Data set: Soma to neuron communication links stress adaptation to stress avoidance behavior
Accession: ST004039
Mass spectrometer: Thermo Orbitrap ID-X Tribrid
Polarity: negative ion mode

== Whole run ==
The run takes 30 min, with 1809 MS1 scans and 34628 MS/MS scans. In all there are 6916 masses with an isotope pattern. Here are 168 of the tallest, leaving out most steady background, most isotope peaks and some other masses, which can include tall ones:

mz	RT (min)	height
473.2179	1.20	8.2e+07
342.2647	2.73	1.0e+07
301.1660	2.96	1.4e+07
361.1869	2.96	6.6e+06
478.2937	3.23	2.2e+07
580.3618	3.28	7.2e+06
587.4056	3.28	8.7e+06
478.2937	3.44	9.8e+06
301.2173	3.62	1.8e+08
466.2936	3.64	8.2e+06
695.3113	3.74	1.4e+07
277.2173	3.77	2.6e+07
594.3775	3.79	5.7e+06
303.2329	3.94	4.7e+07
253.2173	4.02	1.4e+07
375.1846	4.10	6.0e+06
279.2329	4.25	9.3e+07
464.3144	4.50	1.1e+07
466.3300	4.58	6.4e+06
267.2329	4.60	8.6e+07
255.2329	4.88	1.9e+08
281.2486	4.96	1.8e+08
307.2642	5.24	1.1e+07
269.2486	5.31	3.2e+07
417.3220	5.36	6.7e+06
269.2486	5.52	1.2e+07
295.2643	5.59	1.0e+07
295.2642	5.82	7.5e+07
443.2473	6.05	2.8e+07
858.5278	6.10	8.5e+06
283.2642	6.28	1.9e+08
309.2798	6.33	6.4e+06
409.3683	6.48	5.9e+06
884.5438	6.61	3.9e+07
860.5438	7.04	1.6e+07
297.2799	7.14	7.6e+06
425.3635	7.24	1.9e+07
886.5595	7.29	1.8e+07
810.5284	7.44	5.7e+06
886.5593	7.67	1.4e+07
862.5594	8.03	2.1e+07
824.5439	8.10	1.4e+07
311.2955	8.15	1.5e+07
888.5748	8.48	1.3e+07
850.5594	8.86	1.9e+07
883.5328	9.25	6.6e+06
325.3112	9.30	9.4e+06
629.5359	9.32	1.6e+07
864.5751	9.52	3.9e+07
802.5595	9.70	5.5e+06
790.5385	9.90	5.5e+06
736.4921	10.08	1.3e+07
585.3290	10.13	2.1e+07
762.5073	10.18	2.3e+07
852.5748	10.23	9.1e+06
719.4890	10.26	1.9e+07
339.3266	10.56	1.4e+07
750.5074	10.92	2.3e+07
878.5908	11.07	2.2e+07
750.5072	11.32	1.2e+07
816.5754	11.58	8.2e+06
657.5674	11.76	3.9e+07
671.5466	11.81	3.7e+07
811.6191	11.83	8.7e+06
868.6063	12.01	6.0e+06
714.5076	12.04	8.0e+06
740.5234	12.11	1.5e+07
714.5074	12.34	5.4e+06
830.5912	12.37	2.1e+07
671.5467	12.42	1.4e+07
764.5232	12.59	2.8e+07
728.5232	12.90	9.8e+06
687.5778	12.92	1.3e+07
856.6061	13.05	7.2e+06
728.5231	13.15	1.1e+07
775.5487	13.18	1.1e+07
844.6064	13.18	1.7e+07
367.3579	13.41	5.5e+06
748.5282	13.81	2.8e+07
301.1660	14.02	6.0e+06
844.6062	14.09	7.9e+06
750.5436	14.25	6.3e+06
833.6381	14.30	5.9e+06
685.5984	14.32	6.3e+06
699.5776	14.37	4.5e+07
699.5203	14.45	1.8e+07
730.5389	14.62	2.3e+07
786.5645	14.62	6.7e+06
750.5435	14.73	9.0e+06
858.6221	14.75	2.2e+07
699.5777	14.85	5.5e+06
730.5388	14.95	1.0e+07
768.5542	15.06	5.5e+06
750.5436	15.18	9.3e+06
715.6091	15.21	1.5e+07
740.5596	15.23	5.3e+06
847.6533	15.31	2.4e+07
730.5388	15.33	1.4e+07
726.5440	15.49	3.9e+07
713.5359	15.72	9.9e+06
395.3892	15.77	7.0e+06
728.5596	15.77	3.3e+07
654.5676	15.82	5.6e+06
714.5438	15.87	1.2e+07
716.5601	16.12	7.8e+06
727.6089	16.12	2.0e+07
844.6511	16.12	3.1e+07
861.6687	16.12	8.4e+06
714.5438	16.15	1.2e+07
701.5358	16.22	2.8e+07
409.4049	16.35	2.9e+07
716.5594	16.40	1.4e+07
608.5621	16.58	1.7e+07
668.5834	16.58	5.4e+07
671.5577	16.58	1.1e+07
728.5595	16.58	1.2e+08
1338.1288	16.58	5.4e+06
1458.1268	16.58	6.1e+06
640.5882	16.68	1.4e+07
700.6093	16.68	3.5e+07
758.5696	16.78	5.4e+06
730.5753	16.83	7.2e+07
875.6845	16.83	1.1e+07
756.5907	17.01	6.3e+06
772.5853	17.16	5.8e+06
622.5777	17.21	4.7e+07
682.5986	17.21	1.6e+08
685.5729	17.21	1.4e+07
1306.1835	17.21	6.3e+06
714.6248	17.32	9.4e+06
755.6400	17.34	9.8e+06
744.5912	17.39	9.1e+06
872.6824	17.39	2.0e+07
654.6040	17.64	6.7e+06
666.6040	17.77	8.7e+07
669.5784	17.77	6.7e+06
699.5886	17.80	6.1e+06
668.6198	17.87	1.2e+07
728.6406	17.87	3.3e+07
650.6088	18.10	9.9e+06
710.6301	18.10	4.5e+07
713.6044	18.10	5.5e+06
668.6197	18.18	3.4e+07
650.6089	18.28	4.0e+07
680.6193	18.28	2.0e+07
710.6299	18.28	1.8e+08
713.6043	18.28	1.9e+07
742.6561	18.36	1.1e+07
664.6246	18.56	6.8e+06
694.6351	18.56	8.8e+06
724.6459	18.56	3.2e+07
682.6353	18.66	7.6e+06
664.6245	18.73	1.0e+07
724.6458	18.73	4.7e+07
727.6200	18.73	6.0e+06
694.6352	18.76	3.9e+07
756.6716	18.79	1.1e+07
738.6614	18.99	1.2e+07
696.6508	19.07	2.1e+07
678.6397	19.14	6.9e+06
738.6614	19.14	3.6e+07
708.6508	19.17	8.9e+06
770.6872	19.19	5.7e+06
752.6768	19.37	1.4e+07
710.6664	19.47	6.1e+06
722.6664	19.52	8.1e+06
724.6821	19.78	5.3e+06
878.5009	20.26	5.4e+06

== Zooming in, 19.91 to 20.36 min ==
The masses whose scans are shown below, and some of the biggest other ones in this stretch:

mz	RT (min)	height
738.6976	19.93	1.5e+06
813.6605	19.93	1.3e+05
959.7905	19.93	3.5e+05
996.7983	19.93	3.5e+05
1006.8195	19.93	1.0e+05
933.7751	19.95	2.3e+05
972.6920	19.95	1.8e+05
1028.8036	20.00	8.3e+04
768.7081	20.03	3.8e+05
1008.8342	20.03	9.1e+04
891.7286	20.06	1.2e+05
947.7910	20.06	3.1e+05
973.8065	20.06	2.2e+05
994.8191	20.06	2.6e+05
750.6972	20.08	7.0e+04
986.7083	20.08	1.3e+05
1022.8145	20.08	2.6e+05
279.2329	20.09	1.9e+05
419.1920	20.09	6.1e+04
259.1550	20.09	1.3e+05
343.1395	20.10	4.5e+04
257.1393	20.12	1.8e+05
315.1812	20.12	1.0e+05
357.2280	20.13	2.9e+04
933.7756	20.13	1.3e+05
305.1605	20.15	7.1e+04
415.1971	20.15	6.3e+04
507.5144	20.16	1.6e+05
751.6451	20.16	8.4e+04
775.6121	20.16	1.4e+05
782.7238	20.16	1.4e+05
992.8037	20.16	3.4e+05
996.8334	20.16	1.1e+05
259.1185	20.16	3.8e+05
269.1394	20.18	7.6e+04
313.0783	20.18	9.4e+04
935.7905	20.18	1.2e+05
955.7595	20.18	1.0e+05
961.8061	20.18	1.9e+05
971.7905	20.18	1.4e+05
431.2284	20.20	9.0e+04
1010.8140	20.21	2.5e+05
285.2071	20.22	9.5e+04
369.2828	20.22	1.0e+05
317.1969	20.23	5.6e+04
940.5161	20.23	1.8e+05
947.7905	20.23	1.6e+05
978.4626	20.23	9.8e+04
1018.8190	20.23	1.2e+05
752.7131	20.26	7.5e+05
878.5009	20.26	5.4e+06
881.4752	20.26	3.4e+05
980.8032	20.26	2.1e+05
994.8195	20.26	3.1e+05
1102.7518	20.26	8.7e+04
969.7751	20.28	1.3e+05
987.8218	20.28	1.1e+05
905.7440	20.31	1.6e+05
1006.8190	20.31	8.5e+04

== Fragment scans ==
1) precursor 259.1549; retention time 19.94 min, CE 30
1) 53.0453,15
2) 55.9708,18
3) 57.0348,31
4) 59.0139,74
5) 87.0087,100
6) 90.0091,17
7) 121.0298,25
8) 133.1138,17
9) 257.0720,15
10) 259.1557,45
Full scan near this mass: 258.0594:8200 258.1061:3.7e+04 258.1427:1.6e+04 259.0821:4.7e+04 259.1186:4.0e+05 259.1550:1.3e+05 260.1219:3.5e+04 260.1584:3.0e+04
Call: Ion formula C13H23O5-; adduct and structure open. (p = 1.00).
Peak assignments:
- 259.1557 C13H23O5- precursor
- 121.0298 C7H5O2-
- 87.0087 C3H3O3- (loss of C10H20O2)
- 59.0139 C2H3O2-
- 57.0348 C3H5O-

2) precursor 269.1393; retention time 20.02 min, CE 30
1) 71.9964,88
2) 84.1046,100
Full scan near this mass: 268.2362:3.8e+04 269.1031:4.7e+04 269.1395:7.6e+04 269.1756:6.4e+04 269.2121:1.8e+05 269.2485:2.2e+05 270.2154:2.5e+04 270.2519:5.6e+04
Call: Tentative composition C14H21O5-. A better scan would help confirm this. The spectrum may be mixed.

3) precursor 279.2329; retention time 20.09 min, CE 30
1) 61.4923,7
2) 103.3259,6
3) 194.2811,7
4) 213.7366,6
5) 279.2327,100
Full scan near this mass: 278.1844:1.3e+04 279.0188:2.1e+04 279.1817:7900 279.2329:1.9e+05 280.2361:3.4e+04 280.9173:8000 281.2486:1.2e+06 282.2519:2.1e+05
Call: Ion formula C18H31O2-; adduct and structure open. May be an in-source fragment.

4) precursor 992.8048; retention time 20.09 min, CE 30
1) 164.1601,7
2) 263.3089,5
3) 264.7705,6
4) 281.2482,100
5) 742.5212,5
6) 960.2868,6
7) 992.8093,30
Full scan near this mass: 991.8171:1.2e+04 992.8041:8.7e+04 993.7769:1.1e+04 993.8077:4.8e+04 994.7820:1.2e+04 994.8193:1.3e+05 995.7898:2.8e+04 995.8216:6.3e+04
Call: Tentative composition C59H111NO8P-. (p = 0.69).
Peak assignments:
- 992.8093 C59H111NO8P- precursor
- 281.2482 C18H33O2-

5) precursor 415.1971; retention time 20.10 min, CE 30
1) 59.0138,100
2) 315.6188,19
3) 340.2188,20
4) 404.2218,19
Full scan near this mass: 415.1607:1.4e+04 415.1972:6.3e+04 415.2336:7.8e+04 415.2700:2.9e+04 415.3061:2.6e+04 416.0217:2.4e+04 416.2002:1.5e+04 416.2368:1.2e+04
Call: Ion formula C20H31O9-; adduct and structure open. A better scan would help confirm this. (p = 0.93) The spectrum may be mixed.
Peak assignments:
- 59.0138 C2H3O2-

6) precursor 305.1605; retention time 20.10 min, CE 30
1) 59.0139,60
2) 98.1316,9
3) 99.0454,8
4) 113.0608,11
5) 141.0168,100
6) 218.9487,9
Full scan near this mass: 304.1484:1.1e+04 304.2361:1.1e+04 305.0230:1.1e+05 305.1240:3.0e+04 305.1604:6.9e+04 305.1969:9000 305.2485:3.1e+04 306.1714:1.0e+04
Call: Ion formula C14H25O7-; adduct and structure open. Another ion of the same compound would help confirm this. Some main peaks are unassigned, so the spectrum may be mixed. The spectrum may be mixed.

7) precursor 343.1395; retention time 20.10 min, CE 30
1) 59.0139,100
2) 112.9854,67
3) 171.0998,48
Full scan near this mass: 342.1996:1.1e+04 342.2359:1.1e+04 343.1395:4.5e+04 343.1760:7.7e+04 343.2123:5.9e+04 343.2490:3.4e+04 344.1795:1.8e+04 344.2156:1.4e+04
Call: Tentative composition C16H23O8-. A better scan would help confirm this. The spectrum may be mixed.

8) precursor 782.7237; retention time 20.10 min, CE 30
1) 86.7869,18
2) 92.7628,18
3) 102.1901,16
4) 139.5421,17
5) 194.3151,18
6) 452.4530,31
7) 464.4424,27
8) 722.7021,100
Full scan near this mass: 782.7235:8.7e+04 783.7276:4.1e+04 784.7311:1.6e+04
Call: Probably Cer 46:0;O3, C46H93NO4, as [M+CH3COO]-.

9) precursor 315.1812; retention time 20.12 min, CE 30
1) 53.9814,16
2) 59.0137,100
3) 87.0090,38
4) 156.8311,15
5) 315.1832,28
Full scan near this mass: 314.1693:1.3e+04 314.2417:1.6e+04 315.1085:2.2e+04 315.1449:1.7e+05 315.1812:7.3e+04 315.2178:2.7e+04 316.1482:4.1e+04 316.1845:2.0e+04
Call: Ion formula C16H27O6-; adduct and structure open. (p = 0.91).
Peak assignments:
- 315.1832 C16H27O6- precursor
- 87.0090 C3H3O3-
- 59.0137 C2H3O2-

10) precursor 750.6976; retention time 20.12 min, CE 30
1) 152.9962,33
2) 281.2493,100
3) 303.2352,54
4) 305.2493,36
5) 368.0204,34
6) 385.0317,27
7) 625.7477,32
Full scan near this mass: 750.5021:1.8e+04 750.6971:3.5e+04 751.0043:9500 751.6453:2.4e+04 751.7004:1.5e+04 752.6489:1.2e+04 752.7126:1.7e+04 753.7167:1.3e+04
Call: Tentative composition C47H92NO5-.

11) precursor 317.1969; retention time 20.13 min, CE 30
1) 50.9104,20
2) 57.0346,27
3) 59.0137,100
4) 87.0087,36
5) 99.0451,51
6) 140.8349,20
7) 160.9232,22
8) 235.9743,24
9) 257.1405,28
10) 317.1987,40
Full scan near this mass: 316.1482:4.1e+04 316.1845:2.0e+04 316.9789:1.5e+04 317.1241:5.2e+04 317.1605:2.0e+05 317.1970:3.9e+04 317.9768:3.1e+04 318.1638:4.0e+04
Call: Ion formula C16H29O6-; adduct and structure open. (p = 0.98).
Peak assignments:
- 317.1987 C16H29O6- precursor
- 99.0451 C5H7O2-
- 87.0087 C3H3O3-
- 59.0137 C2H3O2-
- 57.0346 C3H5O-

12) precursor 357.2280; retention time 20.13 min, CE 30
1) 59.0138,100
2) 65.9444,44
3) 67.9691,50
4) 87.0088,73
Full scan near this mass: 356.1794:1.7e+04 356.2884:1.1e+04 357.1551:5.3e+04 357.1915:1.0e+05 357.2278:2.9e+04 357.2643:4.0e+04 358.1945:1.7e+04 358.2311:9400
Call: Tentative composition C19H33O6-. (p = 0.89) The spectrum may be mixed.
Peak assignments:
- 87.0088 C3H3O3-
- 59.0138 C2H3O2-

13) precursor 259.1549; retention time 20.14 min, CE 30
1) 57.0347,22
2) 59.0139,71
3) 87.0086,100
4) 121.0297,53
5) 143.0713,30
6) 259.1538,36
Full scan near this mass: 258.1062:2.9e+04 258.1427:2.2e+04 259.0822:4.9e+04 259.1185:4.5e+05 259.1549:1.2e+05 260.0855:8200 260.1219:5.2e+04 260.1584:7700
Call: Ion formula C13H23O5-; adduct and structure open. (p = 1.00).
Peak assignments:
- 259.1538 C13H23O5- precursor
- 143.0713 C7H11O3- (loss of C6H12O2)
- 121.0297 C7H5O2-
- 87.0086 C3H3O3- (loss of C10H20O2)
- 59.0139 C2H3O2-
- 57.0347 C3H5O-

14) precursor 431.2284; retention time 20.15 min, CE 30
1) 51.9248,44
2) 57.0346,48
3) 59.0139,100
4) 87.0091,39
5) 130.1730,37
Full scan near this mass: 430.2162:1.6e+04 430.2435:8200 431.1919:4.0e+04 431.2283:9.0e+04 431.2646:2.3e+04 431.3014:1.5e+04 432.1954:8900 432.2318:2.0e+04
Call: Ion formula C21H35O9-; adduct and structure open. (p = 0.91).
Peak assignments:
- 87.0091 C3H3O3-
- 59.0139 C2H3O2-
- 57.0346 C3H5O-

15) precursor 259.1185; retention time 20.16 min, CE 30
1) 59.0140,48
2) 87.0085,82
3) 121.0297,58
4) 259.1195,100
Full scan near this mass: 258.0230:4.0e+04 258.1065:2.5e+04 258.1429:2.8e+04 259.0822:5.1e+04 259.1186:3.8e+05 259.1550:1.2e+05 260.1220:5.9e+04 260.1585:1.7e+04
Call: Ion formula C12H19O6-; adduct and structure open. (p = 0.94).
Peak assignments:
- 259.1195 C12H19O6- precursor
- 121.0297 C7H5O2-
- 87.0085 C3H3O3- (loss of C9H16O3)
- 59.0140 C2H3O2-

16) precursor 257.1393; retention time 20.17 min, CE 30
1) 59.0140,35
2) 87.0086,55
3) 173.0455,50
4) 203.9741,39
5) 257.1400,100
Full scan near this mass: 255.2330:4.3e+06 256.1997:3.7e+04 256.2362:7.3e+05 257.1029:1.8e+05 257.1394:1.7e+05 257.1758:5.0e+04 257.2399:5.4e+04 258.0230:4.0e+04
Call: Ion formula C13H21O5-; adduct and structure open. (p = 0.95).
Peak assignments:
- 257.1400 C13H21O5- precursor
- 173.0455 C7H9O5- (loss of C6H12)
- 87.0086 C3H3O3- (loss of C10H18O2)
- 59.0140 C2H3O2- (loss of C11H18O3)

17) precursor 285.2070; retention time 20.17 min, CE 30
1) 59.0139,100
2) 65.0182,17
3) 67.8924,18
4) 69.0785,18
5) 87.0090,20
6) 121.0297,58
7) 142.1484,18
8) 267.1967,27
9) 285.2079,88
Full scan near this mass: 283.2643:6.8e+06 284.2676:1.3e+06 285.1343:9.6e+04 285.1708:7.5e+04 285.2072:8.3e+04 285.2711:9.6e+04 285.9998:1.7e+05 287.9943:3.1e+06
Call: Ion formula C16H29O4-; adduct and structure open. (p = 1.00).
Peak assignments:
- 285.2079 C16H29O4- precursor
- 267.1967 C16H27O3- (loss of H2O)
- 121.0297 C7H5O2-
- 87.0090 C3H3O3- (loss of C13H26O)
- 59.0139 C2H3O2-

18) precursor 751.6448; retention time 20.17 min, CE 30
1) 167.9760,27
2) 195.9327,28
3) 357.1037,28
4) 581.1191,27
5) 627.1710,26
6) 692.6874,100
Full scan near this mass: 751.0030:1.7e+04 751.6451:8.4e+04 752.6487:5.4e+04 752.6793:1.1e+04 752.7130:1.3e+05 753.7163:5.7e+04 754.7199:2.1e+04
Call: Tentative composition C46H87O7-. A better scan would help confirm this. Some main peaks are unassigned, so the spectrum may be mixed.

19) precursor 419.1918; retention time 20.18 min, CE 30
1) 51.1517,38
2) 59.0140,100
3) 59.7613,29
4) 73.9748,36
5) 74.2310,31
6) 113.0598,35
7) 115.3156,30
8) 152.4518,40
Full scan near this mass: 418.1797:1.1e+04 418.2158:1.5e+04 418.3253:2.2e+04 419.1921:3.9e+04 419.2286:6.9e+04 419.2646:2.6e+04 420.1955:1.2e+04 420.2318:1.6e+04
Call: Tentative composition C19H31O10-. Some main peaks are unassigned, so the spectrum may be mixed. The spectrum may be mixed.

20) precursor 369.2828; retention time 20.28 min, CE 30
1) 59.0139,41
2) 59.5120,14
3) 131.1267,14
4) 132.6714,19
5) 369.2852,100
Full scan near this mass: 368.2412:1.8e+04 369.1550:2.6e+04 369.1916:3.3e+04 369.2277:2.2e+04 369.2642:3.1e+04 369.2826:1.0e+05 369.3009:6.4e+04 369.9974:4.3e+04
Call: Tentative composition C22H41O2S-. May be an in-source fragment. The spectrum may be mixed.

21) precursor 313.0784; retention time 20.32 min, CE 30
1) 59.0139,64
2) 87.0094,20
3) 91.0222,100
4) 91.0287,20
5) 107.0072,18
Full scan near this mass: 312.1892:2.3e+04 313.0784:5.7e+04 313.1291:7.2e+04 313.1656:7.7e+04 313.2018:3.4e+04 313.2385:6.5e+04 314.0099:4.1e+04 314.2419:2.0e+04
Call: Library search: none. Formula candidates: C11H21O6S2- 0.14. The spectrum may be mixed.

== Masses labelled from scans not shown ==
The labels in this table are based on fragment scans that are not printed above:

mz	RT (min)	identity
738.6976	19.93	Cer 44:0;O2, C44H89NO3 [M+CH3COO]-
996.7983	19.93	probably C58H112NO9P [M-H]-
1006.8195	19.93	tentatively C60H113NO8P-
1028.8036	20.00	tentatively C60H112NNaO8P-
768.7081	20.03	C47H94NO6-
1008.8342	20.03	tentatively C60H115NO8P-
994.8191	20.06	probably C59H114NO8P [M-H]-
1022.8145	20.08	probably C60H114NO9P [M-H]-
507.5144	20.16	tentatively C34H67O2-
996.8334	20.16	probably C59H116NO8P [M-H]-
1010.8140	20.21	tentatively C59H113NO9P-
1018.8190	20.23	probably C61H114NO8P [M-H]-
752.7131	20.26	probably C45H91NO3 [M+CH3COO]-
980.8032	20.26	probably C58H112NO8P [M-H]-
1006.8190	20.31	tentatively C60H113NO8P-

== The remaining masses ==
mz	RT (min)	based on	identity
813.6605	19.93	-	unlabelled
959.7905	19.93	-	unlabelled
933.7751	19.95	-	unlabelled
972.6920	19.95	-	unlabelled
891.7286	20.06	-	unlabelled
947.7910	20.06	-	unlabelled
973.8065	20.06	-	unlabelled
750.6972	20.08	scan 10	tentatively C47H92NO5-
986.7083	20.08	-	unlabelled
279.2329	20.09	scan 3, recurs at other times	probably C18H31O2- (perhaps background, or a peak's tail)
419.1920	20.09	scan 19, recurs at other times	tentatively C19H31O10- (the spectrum may be mixed) (perhaps background, or a peak's tail)
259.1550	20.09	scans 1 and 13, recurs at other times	C13H23O5- (perhaps background, or a peak's tail)
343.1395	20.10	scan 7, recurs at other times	tentatively C16H23O8- (the spectrum may be mixed) (perhaps background, or a peak's tail)
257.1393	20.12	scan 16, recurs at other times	C13H21O5- (perhaps background, or a peak's tail)
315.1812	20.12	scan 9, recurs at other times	C16H27O6- (perhaps background, or a peak's tail)
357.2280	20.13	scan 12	tentatively C19H33O6- (the spectrum may be mixed)
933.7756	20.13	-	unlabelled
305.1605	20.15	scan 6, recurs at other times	probably C14H25O7- (the spectrum may be mixed) (perhaps background, or a peak's tail)
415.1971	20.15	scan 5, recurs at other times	probably C20H31O9- (the spectrum may be mixed) (perhaps background, or a peak's tail)
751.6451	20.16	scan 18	tentatively C46H87O7- (the spectrum may be mixed)
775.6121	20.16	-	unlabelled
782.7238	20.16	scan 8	likely Cer 46:0;O3, C46H93NO4 [M+CH3COO]-
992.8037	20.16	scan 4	tentatively C59H111NO8P-
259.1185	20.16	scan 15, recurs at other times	C12H19O6- (perhaps background, or a peak's tail)
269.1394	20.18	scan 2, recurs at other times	tentatively C14H21O5- (the spectrum may be mixed) (perhaps background, or a peak's tail)
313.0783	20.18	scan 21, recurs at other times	unlabelled (perhaps background, or a peak's tail)
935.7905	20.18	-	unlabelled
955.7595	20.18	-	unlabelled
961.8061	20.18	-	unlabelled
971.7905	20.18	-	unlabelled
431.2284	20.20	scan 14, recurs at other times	C21H35O9- (perhaps background, or a peak's tail)
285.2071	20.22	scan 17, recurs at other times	C16H29O4- (perhaps background, or a peak's tail)
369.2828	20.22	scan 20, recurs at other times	tentatively C22H41O2S- (the spectrum may be mixed) (perhaps background, or a peak's tail)
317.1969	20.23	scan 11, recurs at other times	C16H29O6- (perhaps background, or a peak's tail)
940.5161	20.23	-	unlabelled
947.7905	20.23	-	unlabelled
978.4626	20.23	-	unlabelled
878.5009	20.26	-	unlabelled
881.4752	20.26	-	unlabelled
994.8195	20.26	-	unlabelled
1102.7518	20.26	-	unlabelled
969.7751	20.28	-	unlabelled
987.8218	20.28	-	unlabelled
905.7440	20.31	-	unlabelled